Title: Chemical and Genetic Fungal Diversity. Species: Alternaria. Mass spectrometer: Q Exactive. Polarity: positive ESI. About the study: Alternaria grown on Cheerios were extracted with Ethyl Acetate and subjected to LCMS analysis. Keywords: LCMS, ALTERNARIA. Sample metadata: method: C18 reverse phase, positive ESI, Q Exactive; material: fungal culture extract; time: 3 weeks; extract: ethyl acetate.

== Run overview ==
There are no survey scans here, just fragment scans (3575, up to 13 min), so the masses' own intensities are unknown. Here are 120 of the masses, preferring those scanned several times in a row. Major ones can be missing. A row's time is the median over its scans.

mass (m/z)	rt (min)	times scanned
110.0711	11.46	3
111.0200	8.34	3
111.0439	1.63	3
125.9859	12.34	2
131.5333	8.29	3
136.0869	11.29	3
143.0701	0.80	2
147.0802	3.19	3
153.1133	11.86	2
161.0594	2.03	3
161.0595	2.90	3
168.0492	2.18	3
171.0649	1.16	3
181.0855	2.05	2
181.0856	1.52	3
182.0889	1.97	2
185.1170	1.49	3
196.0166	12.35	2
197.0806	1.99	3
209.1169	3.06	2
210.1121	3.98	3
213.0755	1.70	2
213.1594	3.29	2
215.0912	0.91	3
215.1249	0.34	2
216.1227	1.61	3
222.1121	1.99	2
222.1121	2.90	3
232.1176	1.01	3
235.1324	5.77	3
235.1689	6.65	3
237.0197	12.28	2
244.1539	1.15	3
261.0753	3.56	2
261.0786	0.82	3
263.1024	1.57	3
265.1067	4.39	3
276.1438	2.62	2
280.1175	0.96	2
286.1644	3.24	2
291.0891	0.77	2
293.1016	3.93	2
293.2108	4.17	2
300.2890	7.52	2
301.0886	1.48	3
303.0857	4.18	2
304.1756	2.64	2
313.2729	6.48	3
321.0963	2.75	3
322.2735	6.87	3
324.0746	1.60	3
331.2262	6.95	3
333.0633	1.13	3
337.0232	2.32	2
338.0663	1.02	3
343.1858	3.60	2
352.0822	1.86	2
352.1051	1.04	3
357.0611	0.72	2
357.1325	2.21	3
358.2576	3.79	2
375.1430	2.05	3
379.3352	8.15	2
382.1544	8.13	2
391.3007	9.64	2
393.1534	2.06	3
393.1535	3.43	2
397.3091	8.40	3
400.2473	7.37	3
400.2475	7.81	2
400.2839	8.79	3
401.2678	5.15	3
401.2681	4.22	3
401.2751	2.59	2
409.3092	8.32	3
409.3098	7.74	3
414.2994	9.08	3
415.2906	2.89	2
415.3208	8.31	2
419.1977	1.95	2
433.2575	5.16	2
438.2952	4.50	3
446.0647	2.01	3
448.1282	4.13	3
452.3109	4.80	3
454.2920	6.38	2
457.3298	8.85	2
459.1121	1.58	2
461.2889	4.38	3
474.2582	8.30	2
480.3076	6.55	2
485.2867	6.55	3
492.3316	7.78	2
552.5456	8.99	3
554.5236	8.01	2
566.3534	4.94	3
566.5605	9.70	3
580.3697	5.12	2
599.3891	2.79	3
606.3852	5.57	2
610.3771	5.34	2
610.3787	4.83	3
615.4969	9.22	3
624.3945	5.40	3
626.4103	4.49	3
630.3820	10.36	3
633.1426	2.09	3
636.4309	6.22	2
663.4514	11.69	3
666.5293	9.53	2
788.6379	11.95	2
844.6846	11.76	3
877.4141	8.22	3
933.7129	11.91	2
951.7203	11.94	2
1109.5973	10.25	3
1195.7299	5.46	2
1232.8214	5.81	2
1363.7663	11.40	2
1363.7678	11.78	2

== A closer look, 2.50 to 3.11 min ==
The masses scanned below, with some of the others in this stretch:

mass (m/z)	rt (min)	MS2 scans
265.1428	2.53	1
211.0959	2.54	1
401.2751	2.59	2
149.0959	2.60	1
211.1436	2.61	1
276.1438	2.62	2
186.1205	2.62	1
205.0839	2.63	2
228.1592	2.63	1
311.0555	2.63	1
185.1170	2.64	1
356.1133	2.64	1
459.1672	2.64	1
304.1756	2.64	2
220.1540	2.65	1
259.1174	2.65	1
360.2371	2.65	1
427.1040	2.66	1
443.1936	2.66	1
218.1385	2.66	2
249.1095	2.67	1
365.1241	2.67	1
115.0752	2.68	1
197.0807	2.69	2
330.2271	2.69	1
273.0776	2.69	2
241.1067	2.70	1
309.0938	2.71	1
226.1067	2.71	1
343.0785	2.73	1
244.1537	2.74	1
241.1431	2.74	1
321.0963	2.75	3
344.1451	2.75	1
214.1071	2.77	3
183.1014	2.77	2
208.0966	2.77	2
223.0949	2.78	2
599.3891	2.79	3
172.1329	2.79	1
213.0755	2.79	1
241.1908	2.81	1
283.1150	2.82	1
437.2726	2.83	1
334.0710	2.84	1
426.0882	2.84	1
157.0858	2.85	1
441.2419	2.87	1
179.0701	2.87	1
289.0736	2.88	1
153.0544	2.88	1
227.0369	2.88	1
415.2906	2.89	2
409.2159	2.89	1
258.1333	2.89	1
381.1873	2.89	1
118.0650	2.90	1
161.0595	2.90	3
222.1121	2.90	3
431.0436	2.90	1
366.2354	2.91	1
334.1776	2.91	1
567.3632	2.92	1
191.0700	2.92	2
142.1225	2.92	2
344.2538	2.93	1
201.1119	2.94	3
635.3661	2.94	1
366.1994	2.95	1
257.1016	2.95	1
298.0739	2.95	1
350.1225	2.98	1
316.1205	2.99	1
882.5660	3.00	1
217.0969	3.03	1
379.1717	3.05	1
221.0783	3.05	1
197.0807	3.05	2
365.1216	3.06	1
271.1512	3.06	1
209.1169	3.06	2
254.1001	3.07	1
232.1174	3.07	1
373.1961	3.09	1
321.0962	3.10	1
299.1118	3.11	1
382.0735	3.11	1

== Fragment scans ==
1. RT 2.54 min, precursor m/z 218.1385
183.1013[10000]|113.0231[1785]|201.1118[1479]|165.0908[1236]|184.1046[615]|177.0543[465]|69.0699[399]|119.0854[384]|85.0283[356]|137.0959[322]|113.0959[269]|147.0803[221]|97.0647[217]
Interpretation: Composition C10H20NO4+; not identified further.
Assigned peaks: 113.0231 C5H5O3+ | 165.0908 C10H13O2+ (loss of 2 H2O + NH3) | 183.1013 C10H15O3+ (loss of H2O + NH3) | 201.1118 C10H17O4+ (loss of NH3)

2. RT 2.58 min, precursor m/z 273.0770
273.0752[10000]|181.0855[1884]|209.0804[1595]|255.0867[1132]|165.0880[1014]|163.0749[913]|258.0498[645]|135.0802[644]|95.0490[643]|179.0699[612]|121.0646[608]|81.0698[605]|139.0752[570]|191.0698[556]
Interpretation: Ion formula probably C15H13O5+.

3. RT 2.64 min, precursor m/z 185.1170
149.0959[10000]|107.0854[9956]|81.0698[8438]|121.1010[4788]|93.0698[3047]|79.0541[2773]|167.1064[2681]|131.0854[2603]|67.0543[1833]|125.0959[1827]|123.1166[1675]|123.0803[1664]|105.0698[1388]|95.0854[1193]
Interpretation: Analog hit: 3-hydroxy-4-decenoic acid | CCCCCC=CC(O)CC(=O)O | [M+H-H2O]+ | delta +15.9949 | +O. Ion formula C10H17O3+. The formula is firmer than the structure.
Assigned peaks: 67.0543 C5H7+ (loss of C5H10O3) | 79.0541 C6H7+ (loss of C4H10O3) | 81.0698 C6H9+ (loss of C4H8O3) | 93.0698 C7H9+ (loss of C3H8O3) | 95.0854 C7H11+ (loss of C3H6O3) | 105.0698 C8H9+ | 107.0854 C8H11+ (loss of C2H6O3) | 123.0803 C8H11O+ (loss of C2H6O2) | 123.1166 C9H15+ (loss of CH2O3) | 125.0959 C8H13O+ (loss of C2H4O2) | 131.0854 C10H11+ (loss of 3 H2O) | 149.0959 C10H13O+ (loss of 2 H2O) | 167.1064 C10H15O2+ (loss of H2O)

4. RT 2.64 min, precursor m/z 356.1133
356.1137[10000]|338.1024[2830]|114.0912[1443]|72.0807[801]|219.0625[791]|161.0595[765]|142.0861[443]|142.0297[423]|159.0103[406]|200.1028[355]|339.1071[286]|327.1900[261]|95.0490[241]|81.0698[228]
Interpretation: Precursor loses H2O to 338.1024. Small ions: 142.0861 C7H12NO2+, 114.0912 C6H12NO+, 95.0490 C6H7O+, 81.0698 C6H9+, 72.0807 C4H10N+.

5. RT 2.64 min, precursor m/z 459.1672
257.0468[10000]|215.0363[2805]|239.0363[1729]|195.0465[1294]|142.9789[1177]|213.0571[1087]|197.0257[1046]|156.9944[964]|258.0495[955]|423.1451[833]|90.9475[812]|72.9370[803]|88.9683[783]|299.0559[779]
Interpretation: Reads as iron adduct ion (FeC17H38NO7Cl+).

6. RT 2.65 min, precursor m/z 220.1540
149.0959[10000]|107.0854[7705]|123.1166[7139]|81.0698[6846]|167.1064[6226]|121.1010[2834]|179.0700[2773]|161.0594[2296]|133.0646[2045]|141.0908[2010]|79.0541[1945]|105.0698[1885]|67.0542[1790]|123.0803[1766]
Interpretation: C10H22NO4+; most likely C10H18O4 as [M+NH4]+. No structure assigned.
Assigned peaks: 67.0542 C5H7+ | 79.0541 C6H7+ | 81.0698 C6H9+ | 105.0698 C8H9+ | 107.0854 C8H11+ | 121.1010 C9H13+ | 123.0803 C8H11O+ | 123.1166 C9H15+ | 141.0908 C8H13O2+ | 149.0959 C10H13O+ | 167.1064 C10H15O2+ (loss of 2 H2O + NH3)

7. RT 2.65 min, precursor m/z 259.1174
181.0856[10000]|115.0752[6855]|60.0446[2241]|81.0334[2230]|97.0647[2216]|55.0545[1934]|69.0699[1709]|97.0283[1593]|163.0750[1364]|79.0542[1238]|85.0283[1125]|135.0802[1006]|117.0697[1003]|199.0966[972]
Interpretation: C12H19O6+; most likely C12H18O6 as [M+H]+. No structure assigned.
Assigned peaks: 55.0545 C4H7+ | 69.0699 C5H9+ (loss of C7H10O6) | 79.0542 C6H7+ (loss of C6H12O6) | 81.0334 C5H5O+ (loss of C7H14O5) | 85.0283 C4H5O2+ (loss of C8H14O4) | 97.0283 C5H5O2+ (loss of C7H14O4) | 97.0647 C6H9O+ (loss of C6H10O5) | 115.0752 C6H11O2+ (loss of C6H8O4) | 117.0697 C9H9+ | 135.0802 C9H11O+ (loss of C3H8O5) | 163.0750 C10H11O2+ | 181.0856 C10H13O3+ (loss of C2H6O3) | 199.0966 C10H15O4+ (loss of C2H4O2)

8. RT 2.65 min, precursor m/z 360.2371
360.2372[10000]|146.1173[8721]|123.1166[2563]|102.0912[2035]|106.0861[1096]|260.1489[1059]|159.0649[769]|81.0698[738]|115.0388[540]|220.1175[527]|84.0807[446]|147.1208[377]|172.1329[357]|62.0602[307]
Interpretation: C18H34NO6+; most likely C18H33NO6 as [M+H]+. No structure assigned.
Assigned peaks: 81.0698 C6H9+ | 84.0807 C5H10N+ | 102.0912 C5H12NO+ | 106.0861 C4H12NO2+ | 115.0388 C5H7O3+ | 123.1166 C9H15+ | 146.1173 C7H16NO2+ | 159.0649 C7H11O4+ | 172.1329 C9H18NO2+ (loss of C9H16O4) | 220.1175 C9H18NO5+ (loss of C9H16O) | 260.1489 C12H22NO5+ (loss of C6H12O) | 360.2372 precursor
Structure candidates for C18H33NO6 [M+H]+, most likely first: COC(=O)CCC(=O)OC1CC(C)(C)N(OCC(C)(C)O)C(C)(C)C1 (0.04) | CC(C)(O)CON1C(C)(C)CC(OC(=O)CCCC(=O)O)CC1(C)C (0.03) | CC1(C)CC(O)CC(C)(C)N1CCOCCOC(=O)CCCC(=O)O (in silico) (0.03) | not listed (0.90)

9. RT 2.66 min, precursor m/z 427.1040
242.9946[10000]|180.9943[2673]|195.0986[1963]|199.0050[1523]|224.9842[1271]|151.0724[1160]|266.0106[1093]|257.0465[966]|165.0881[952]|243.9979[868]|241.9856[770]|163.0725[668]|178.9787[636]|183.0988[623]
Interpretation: Reads as iron adduct ion (FeC18H27O8+).

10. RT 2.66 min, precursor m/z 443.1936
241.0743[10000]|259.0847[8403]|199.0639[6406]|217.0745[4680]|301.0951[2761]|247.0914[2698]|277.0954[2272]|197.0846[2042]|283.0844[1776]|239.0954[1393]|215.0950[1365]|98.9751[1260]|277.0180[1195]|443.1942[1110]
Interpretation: Likely metal adduct ion.

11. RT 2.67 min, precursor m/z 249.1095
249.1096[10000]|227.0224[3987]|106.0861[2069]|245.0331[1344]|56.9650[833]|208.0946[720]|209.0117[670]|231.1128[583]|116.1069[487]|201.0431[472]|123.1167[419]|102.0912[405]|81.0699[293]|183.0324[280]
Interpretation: Composition C12H18NaO4+; not identified further. This ion alone may not settle the call.

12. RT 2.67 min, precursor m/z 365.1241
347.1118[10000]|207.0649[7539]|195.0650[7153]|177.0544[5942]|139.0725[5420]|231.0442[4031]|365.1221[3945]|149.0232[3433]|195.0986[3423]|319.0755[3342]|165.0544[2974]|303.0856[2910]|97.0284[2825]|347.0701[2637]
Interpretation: Ion formula probably C18H21O8+.
Assigned peaks: 97.0284 C5H5O2+ | 149.0232 C8H5O3+ | 165.0544 C9H9O3+ | 177.0544 C10H9O3+ (loss of C8H12O5) | 195.0650 C10H11O4+ (loss of C8H10O4) | 207.0649 C11H11O4+ (loss of C7H10O4) | 303.0856 C16H15O6+ (loss of C2H6O2) | 347.1118 C18H19O7+ (loss of H2O) | 365.1221 precursor

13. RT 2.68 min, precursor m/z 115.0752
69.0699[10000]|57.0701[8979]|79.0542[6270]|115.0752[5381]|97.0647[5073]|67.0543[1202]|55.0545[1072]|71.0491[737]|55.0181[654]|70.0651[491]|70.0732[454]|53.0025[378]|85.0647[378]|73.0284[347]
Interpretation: Composition C6H11O2+; not identified further.
Assigned peaks: 55.0181 C3H3O+ (loss of C3H8O) | 55.0545 C4H7+ (loss of C2H4O2) | 57.0701 C4H9+ (loss of C2H2O2) | 67.0543 C5H7+ (loss of CH4O2) | 69.0699 C5H9+ (loss of CH2O2) | 71.0491 C4H7O+ (loss of C2H4O) | 79.0542 C6H7+ (loss of 2 H2O) | 97.0647 C6H9O+ (loss of H2O) | 115.0752 precursor

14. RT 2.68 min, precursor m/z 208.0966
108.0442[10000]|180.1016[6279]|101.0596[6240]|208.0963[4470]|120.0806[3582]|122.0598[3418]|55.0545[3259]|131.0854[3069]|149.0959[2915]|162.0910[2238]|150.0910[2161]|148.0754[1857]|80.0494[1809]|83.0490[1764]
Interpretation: Composition C11H14NO3+; not identified further.
Assigned peaks: 55.0545 C4H7+ (loss of C7H7NO3) | 80.0494 C5H6N+ (loss of C6H8O3) | 83.0490 C5H7O+ (loss of C6H7NO2) | 101.0596 C5H9O2+ (loss of C6H5NO) | 108.0442 C6H6NO+ (loss of C5H8O2) | 120.0806 C8H10N+ (loss of C3H4O3) | 122.0598 C7H8NO+ (loss of C4H6O2) | 131.0854 C10H11+ (loss of CH3NO3) | 148.0754 C9H10NO+ (loss of C2H4O2) | 149.0959 C10H13O+ (loss of CHNO2) | 150.0910 C9H12NO+ (loss of C2H2O2) | 162.0910 C10H12NO+ (loss of CH2O2) | 180.1016 C10H14NO2+ (loss of CO) | 208.0963 precursor

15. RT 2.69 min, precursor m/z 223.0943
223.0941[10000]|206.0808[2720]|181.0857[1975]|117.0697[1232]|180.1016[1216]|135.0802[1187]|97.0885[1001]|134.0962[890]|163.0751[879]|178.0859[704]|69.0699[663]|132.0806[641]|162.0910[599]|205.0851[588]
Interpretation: C10H16NaO4+; most likely C10H16O4 as [M+Na]+. No structure assigned.
Assigned peaks: 69.0699 C5H9+ (loss of C5H7NaO4) | 117.0697 C9H9+ | 135.0802 C9H11O+ | 163.0751 C10H11O2+ | 181.0857 C10H13O3+ | 223.0941 precursor

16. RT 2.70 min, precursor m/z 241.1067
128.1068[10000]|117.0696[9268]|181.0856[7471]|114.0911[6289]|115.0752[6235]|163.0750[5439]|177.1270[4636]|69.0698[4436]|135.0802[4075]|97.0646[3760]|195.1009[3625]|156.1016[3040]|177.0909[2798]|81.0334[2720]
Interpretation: Precursor loses CH2O2 to 195.1009, C2H4O2 to 181.0856, CH2O2 + H2O to 177.0909. Small ions: 135.0802 C9H11O+, 117.0696 C9H9+, 115.0752 C6H11O2+, 97.0646 C6H9O+, 81.0334 C5H5O+, 69.0698 C5H9+.

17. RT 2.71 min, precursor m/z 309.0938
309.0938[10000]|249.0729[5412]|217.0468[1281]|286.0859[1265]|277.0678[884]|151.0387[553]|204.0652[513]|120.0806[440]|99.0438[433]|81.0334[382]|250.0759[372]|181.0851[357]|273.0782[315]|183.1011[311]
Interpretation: C13H18NaO7+; most likely C13H18O7 as [M+Na]+. No structure assigned.
Assigned peaks: 81.0334 C5H5O+ | 99.0438 C5H7O2+ | 151.0387 C8H7O3+ (loss of C5H11NaO4) | 181.0851 C10H13O3+ (loss of C3H5NaO4) | 183.1011 C10H15O3+ (loss of C3H3NaO4) | 217.0468 C10H10NaO4+ (loss of C3H8O3) | 249.0729 C11H14NaO5+ (loss of C2H4O2) | 277.0678 C12H14NaO6+ (loss of CH4O) | 309.0938 precursor

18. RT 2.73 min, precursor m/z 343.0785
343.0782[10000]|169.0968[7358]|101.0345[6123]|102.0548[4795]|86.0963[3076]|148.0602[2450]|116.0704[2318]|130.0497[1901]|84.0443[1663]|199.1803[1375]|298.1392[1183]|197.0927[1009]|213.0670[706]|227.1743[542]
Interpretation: Small ions: 169.0968 C8H13N2O2+, 148.0602 C5H10NO4+, 130.0497 C5H8NO3+, 116.0704 C5H10NO2+, 102.0548 C4H8NO2+, 101.0345 C3H5N2O2+, 86.0963 C5H12N+, 84.0443 C4H6NO+.

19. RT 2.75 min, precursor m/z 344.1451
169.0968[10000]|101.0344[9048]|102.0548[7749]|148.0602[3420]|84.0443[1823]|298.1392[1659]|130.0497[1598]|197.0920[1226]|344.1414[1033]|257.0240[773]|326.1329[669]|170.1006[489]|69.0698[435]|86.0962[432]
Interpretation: C14H22N3O7+; most likely C14H21N3O7 as [M+H]+. No structure assigned.
Assigned peaks: 69.0698 C5H9+ | 84.0443 C4H6NO+ | 86.0962 C5H12N+ | 101.0344 C3H5N2O2+ | 102.0548 C4H8NO2+ | 130.0497 C5H8NO3+ | 148.0602 C5H10NO4+ (loss of C9H12N2O3) | 169.0968 C8H13N2O2+ (loss of C6H9NO5) | 197.0920 C9H13N2O3+ (loss of C5H9NO4) | 298.1392 C13H20N3O5+ (loss of CH2O2) | 344.1414 precursor

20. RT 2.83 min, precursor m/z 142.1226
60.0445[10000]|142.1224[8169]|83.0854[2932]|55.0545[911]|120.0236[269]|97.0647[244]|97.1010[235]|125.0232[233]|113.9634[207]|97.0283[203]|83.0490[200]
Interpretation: C8H16NO+; most likely C8H15NO as [M+H]+. No structure assigned.
Assigned peaks: 55.0545 C4H7+ (loss of C4H9NO) | 60.0445 C2H6NO+ (loss of C6H10) | 83.0854 C6H11+ (loss of C2H5NO) | 142.1224 precursor
Structure candidates for C8H15NO [M+H]+, most likely first: N-Cyclohexylacetamide, CC(=O)NC1CCCCC1 (0.47) | not listed (0.53)

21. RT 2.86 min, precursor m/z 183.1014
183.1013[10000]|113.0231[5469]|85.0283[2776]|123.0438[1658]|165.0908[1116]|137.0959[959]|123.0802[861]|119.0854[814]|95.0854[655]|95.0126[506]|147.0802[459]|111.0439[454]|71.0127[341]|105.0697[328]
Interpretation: Composition C10H15O3+; not identified further.
Assigned peaks: 71.0127 C3H3O2+ (loss of C7H12O) | 85.0283 C4H5O2+ (loss of C6H10O) | 95.0126 C5H3O2+ (loss of C5H12O) | 95.0854 C7H11+ (loss of C3H4O3) | 105.0697 C8H9+ (loss of C2H6O3) | 111.0439 C6H7O2+ (loss of C4H8O) | 113.0231 C5H5O3+ (loss of C5H10) | 119.0854 C9H11+ (loss of CH2O2 + H2O) | 123.0438 C7H7O2+ (loss of C3H8O) | 123.0802 C8H11O+ (loss of C2H4O2) | 137.0959 C9H13O+ (loss of CH2O2) | 147.0802 C10H11O+ (loss of 2 H2O) | 165.0908 C10H13O2+ (loss of H2O) | 183.1013 precursor

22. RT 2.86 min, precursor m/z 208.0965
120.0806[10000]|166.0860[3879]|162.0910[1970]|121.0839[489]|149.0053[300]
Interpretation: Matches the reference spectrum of N-acetylphenylalanine. Formula C11H13NO3, ion [M+H]+, structure CC(O)=NC(Cc1ccccc1)C(=O)O. Regioisomers cannot be ruled out by MS2.
Assigned peaks: 120.0806 C8H10N+ phenylalanine immonium | 162.0910 C10H12NO+ (loss of CH2O2) | 166.0860 C9H12NO2+ (loss of C2H2O)

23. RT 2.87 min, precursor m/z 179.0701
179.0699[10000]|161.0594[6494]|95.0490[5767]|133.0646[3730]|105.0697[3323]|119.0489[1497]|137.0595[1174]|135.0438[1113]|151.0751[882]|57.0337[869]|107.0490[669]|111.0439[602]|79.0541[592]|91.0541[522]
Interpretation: Composition C10H11O3+; not identified further.
Assigned peaks: 57.0337 C3H5O+ (loss of C7H6O2) | 79.0541 C6H7+ (loss of C4H4O3) | 91.0541 C7H7+ (loss of C3H4O3) | 95.0490 C6H7O+ (loss of C4H4O2) | 105.0697 C8H9+ (loss of C2H2O3) | 107.0490 C7H7O+ (loss of C3H4O2) | 111.0439 C6H7O2+ (loss of C4H4O) | 119.0489 C8H7O+ (loss of C2H4O2) | 133.0646 C9H9O+ (loss of CH2O2) | 135.0438 C8H7O2+ (loss of C2H4O) | 137.0595 C8H9O2+ (loss of C2H2O) | 151.0751 C9H11O2+ (loss of CO) | 161.0594 C10H9O2+ (loss of H2O) | 179.0699 precursor

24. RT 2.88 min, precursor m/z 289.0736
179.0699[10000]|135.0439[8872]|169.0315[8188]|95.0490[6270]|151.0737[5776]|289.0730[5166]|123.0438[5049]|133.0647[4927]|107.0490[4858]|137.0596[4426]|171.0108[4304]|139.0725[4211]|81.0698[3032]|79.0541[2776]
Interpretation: Ion formula probably C12H17O6S+.
Assigned peaks: 79.0541 C6H7+ | 81.0698 C6H9+ | 95.0490 C6H7O+ (loss of C6H10O5S) | 107.0490 C7H7O+ (loss of C5H10O5S) | 123.0438 C7H7O2+ (loss of C5H10O4S) | 133.0647 C9H9O+ (loss of C3H8O5S) | 135.0439 C8H7O2+ (loss of C4H10O4S) | 137.0596 C8H9O2+ (loss of C4H8O4S) | 169.0315 C8H9O2S+ (loss of C4H8O4) | 171.0108 C7H7O3S+ (loss of C5H10O3) | 179.0699 C10H11O3+ (loss of C2H6O3S) | 289.0730 precursor

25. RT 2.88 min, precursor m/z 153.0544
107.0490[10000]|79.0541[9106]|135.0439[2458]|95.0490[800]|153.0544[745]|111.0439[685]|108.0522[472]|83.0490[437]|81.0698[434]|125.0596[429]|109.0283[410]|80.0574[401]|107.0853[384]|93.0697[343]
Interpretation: Composition C8H9O3+; not identified further.
Assigned peaks: 79.0541 C6H7+ (loss of C2H2O3) | 81.0698 C6H9+ (loss of C2O3) | 83.0490 C5H7O+ (loss of C3H2O2) | 95.0490 C6H7O+ (loss of C2H2O2) | 107.0490 C7H7O+ (loss of CH2O2) | 109.0283 C6H5O2+ (loss of C2H4O) | 111.0439 C6H7O2+ (loss of C2H2O) | 125.0596 C7H9O2+ (loss of CO) | 135.0439 C8H7O2+ (loss of H2O) | 153.0544 precursor

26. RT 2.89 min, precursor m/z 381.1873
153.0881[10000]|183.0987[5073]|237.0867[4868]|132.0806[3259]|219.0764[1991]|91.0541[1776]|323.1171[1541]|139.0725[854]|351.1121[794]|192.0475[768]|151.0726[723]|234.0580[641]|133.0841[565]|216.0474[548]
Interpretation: Small ions: 132.0806 C9H10N+, 91.0541 C7H7+.

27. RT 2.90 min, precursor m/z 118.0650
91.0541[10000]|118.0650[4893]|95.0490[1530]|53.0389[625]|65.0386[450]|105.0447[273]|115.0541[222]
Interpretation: Composition C8H8N+; not identified further.
Assigned peaks: 53.0389 C4H5+ (loss of C4H3N) | 65.0386 C5H5+ (loss of C3H3N) | 91.0541 C7H7+ (loss of HCN) | 118.0650 precursor

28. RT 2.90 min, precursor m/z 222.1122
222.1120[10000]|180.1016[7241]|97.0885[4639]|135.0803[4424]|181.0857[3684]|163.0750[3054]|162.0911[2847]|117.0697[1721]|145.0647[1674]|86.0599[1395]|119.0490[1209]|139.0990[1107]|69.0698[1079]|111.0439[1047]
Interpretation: Composition C12H16NO3+; not identified further.
Assigned peaks: 69.0698 C5H9+ (loss of C7H7NO3) | 86.0599 C4H8NO+ (loss of C8H8O2) | 111.0439 C6H7O2+ (loss of C6H9NO) | 117.0697 C9H9+ (loss of C3H7NO3) | 119.0490 C8H7O+ (loss of C4H9NO2) | 135.0803 C9H11O+ (loss of C3H5NO2) | 145.0647 C10H9O+ (loss of C2H7NO2) | 162.0911 C10H12NO+ (loss of C2H4O2) | 163.0750 C10H11O2+ (loss of C2H5NO) | 180.1016 C10H14NO2+ (loss of C2H2O) | 181.0857 C10H13O3+ (loss of C2H3N) | 222.1120 precursor

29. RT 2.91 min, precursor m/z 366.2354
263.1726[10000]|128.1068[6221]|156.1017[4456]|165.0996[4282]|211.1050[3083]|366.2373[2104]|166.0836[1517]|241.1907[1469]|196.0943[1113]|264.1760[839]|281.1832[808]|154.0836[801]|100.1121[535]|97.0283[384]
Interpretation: Small ions: 156.1017 C8H14NO2+, 128.1068 C7H14NO+, 100.1121 C6H14N+.

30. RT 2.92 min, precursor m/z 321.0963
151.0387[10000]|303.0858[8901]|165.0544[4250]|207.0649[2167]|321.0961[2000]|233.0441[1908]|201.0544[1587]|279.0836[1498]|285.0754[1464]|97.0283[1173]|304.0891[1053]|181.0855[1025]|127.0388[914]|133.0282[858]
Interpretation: Composition C16H17O7+; not identified further.
Assigned peaks: 97.0283 C5H5O2+ | 127.0388 C6H7O3+ (loss of C10H10O4) | 133.0282 C8H5O2+ (loss of C8H12O5) | 151.0387 C8H7O3+ (loss of C8H10O4) | 165.0544 C9H9O3+ (loss of C7H8O4) | 181.0855 C10H13O3+ (loss of C6H4O4) | 201.0544 C12H9O3+ (loss of C4H8O4) | 207.0649 C11H11O4+ (loss of C5H6O3) | 233.0441 C12H9O5+ (loss of C4H8O2) | 285.0754 C16H13O5+ (loss of 2 H2O) | 303.0858 C16H15O6+ (loss of H2O) | 321.0961 precursor

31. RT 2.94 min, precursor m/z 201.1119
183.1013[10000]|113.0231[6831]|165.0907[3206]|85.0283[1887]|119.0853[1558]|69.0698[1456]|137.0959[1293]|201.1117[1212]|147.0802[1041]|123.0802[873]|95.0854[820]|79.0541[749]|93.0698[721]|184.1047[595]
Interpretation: Composition C10H17O4+; not identified further.
Assigned peaks: 69.0698 C5H9+ (loss of C5H8O4) | 79.0541 C6H7+ (loss of C4H10O4) | 85.0283 C4H5O2+ (loss of C6H12O2) | 93.0698 C7H9+ (loss of C3H8O4) | 95.0854 C7H11+ (loss of C3H6O4) | 113.0231 C5H5O3+ (loss of C5H12O) | 119.0853 C9H11+ | 123.0802 C8H11O+ (loss of C2H6O3) | 137.0959 C9H13O+ (loss of CH2O2 + H2O) | 147.0802 C10H11O+ (loss of 3 H2O) | 165.0907 C10H13O2+ (loss of 2 H2O) | 183.1013 C10H15O3+ (loss of H2O) | 201.1117 precursor

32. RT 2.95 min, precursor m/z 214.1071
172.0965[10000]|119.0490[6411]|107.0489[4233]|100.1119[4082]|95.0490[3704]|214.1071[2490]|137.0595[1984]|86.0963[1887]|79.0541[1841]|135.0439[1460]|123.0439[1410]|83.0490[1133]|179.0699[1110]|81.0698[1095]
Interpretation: Composition C10H16NO4+; not identified further.
Assigned peaks: 79.0541 C6H7+ (loss of C4H9NO4) | 81.0698 C6H9+ (loss of C4H7NO4) | 83.0490 C5H7O+ (loss of C5H9NO3) | 95.0490 C6H7O+ (loss of C4H9NO3) | 107.0489 C7H7O+ (loss of C3H9NO3) | 119.0490 C8H7O+ | 123.0439 C7H7O2+ (loss of C3H9NO2) | 135.0439 C8H7O2+ | 137.0595 C8H9O2+ (loss of C2H7NO2) | 172.0965 C8H14NO3+ (loss of C2H2O) | 179.0699 C10H11O3+ (loss of H2O + NH3) | 214.1071 precursor

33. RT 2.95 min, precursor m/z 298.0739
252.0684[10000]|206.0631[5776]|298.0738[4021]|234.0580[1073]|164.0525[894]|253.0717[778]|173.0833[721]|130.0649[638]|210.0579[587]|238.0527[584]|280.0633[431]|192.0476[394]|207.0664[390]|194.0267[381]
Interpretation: C13H16NO5S+; most likely C13H15NO5S as [M+H]+. No structure assigned.
Assigned peaks: 130.0649 C9H8N+ (loss of C4H8O5S) | 164.0525 C9H10NS+ (loss of C4H6O5) | 206.0631 C11H12NOS+ (loss of C2H4O4) | 210.0579 C10H12NO2S+ (loss of C3H4O3) | 234.0580 C12H12NO2S+ (loss of CH2O2 + H2O) | 238.0527 C11H12NO3S+ (loss of C2H4O2) | 252.0684 C12H14NO3S+ (loss of CH2O2) | 280.0633 C13H14NO4S+ (loss of H2O) | 298.0738 precursor

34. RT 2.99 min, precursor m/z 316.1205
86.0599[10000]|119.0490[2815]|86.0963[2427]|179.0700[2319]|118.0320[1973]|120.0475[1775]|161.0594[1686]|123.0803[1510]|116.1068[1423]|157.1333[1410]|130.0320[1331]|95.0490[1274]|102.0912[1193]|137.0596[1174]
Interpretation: C14H22NO5S+; most likely C14H21NO5S as [M+H]+. No structure assigned.
Assigned peaks: 86.0599 C4H8NO+ | 86.0963 C5H12N+ | 95.0490 C6H7O+ | 102.0912 C5H12NO+ | 116.1068 C6H14NO+ | 118.0320 C4H8NOS+ (loss of C10H14O4) | 119.0490 C8H7O+ (loss of C6H15NO4S) | 120.0475 C4H10NOS+ (loss of C10H12O4) | 123.0803 C8H11O+ (loss of C6H11NO4S) | 130.0320 C5H8NOS+ (loss of C9H14O4) | 137.0596 C8H9O2+ (loss of C6H13NO3S) | 161.0594 C10H9O2+ | 179.0700 C10H11O3+ (loss of C4H11NO2S)

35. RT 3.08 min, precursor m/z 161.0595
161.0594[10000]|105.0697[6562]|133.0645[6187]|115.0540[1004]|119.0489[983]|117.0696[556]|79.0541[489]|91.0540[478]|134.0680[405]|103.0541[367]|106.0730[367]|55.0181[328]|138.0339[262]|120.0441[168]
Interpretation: Composition C10H9O2+; not identified further.
Assigned peaks: 55.0181 C3H3O+ (loss of C7H6O) | 79.0541 C6H7+ (loss of C4H2O2) | 91.0540 C7H7+ (loss of C3H2O2) | 103.0541 C8H7+ (loss of C2H2O2) | 105.0697 C8H9+ (loss of C2O2) | 115.0540 C9H7+ (loss of CH2O2) | 117.0696 C9H9+ (loss of CO2) | 119.0489 C8H7O+ (loss of C2H2O) | 133.0645 C9H9O+ (loss of CO) | 161.0594 precursor

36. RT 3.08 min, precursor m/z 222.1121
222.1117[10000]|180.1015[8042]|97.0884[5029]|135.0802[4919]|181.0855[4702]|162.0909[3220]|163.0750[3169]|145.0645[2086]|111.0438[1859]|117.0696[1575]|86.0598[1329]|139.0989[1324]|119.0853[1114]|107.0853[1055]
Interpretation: Composition C12H16NO3+; not identified further.
Assigned peaks: 86.0598 C4H8NO+ (loss of C8H8O2) | 107.0853 C8H11+ (loss of C4H5NO3) | 111.0438 C6H7O2+ (loss of C6H9NO) | 117.0696 C9H9+ (loss of C3H7NO3) | 119.0853 C9H11+ (loss of C3H5NO3) | 135.0802 C9H11O+ (loss of C3H5NO2) | 145.0645 C10H9O+ (loss of C2H7NO2) | 162.0909 C10H12NO+ (loss of C2H4O2) | 163.0750 C10H11O2+ (loss of C2H5NO) | 180.1015 C10H14NO2+ (loss of C2H2O) | 181.0855 C10H13O3+ (loss of C2H3N) | 222.1117 precursor

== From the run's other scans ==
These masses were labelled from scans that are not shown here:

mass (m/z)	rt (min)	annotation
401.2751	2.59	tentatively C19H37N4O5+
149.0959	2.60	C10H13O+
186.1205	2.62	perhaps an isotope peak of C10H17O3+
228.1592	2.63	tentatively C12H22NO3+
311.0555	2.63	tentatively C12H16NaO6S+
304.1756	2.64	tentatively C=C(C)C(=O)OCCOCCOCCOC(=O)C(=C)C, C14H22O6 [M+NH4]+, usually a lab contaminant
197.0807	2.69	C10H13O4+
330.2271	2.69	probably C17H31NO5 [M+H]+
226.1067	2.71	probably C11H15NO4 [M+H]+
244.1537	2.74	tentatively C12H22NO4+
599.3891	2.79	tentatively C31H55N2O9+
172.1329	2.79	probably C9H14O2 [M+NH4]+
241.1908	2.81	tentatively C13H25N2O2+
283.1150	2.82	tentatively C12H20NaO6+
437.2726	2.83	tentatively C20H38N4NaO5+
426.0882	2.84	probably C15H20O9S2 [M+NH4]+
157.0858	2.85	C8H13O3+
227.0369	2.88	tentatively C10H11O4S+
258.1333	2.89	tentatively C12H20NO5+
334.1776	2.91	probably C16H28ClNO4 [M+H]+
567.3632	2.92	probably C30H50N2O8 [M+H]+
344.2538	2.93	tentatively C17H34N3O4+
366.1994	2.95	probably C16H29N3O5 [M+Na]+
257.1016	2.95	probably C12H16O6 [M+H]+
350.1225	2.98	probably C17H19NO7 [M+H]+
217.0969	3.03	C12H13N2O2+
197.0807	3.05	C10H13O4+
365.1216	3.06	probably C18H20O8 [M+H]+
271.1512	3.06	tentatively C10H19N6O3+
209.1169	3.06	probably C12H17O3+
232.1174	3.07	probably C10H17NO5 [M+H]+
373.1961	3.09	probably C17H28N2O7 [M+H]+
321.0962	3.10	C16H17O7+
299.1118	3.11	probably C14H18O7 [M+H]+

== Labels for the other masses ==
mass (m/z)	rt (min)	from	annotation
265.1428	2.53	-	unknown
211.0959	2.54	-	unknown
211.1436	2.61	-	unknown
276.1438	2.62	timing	probably [M+NH4]+ of the molecule that gives 259.1174 (C12H18O6)
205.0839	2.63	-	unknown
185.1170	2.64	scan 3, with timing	probably [M+H-H2O]+ of the molecule that gives 220.1540 (C10H18O4)
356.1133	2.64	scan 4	unknown
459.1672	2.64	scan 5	probably an iron adduct ion
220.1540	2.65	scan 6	probably C10H18O4 [M+NH4]+
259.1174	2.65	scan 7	probably C12H18O6 [M+H]+
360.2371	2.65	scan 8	probably C18H33NO6 [M+H]+
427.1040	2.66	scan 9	probably an iron adduct ion
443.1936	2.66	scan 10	probably a metal adduct ion
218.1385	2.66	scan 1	C10H20NO4+
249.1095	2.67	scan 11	probably C12H18NaO4+
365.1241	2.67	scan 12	tentatively C18H21O8+
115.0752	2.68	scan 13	C6H11O2+
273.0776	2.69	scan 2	tentatively C15H13O5+
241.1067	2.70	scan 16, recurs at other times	unknown (perhaps background, or a peak's tail)
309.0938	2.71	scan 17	probably C13H18O7 [M+Na]+
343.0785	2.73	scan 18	unknown
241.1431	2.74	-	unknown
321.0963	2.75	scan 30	C16H17O7+
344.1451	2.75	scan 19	probably C14H21N3O7 [M+H]+
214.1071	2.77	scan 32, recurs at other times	C10H16NO4+ (perhaps background, or a peak's tail)
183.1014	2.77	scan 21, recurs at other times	C10H15O3+ (perhaps background, or a peak's tail)
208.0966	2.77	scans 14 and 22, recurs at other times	putatively N-acetylphenylalanine, C11H13NO3 [M+H]+ (perhaps background, or a peak's tail)
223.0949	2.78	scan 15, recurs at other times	probably C10H16O4 [M+Na]+ (perhaps background, or a peak's tail)
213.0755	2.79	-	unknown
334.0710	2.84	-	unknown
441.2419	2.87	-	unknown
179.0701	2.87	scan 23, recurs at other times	C10H11O3+ (perhaps background, or a peak's tail)
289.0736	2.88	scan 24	tentatively C12H17O6S+
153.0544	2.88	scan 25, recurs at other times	C8H9O3+ (perhaps background, or a peak's tail)
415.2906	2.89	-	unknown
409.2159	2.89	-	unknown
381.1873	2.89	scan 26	unknown
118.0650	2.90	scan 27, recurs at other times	C8H8N+ (perhaps background, or a peak's tail)
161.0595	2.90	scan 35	C10H9O2+
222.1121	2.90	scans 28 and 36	C12H16NO3+
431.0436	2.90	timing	probably [M+Na]+ of the molecule that gives 426.0882 (C15H20O9S2)
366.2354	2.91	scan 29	unknown
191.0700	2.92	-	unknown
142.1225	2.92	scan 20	probably C8H15NO [M+H]+
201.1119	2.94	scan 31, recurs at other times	C10H17O4+ (perhaps background, or a peak's tail)
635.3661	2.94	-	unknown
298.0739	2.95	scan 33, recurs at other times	probably C13H15NO5S [M+H]+ (perhaps background, or a peak's tail)
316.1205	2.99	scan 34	probably C14H21NO5S [M+H]+
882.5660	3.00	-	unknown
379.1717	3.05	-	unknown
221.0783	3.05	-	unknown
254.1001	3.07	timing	probably [M+Na]+ of the molecule that gives 232.1174 (C10H17NO5)
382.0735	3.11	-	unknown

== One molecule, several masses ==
- At 2.65 min, 2 masses probably come from one molecule, C10H18O4: 220.1540 [M+NH4]+ and 185.1170 [M+H-H2O]+.
- At 2.65 min, 2 masses probably come from one molecule, C12H18O6: 259.1174 [M+H]+ and 276.1438 [M+NH4]+.
- At 2.84 min, 2 masses probably come from one molecule, C15H20O9S2: 426.0882 [M+NH4]+ and 431.0436 [M+Na]+.
- At 3.07 min, 2 masses probably come from one molecule, C10H17NO5: 232.1174 [M+H]+ and 254.1001 [M+Na]+.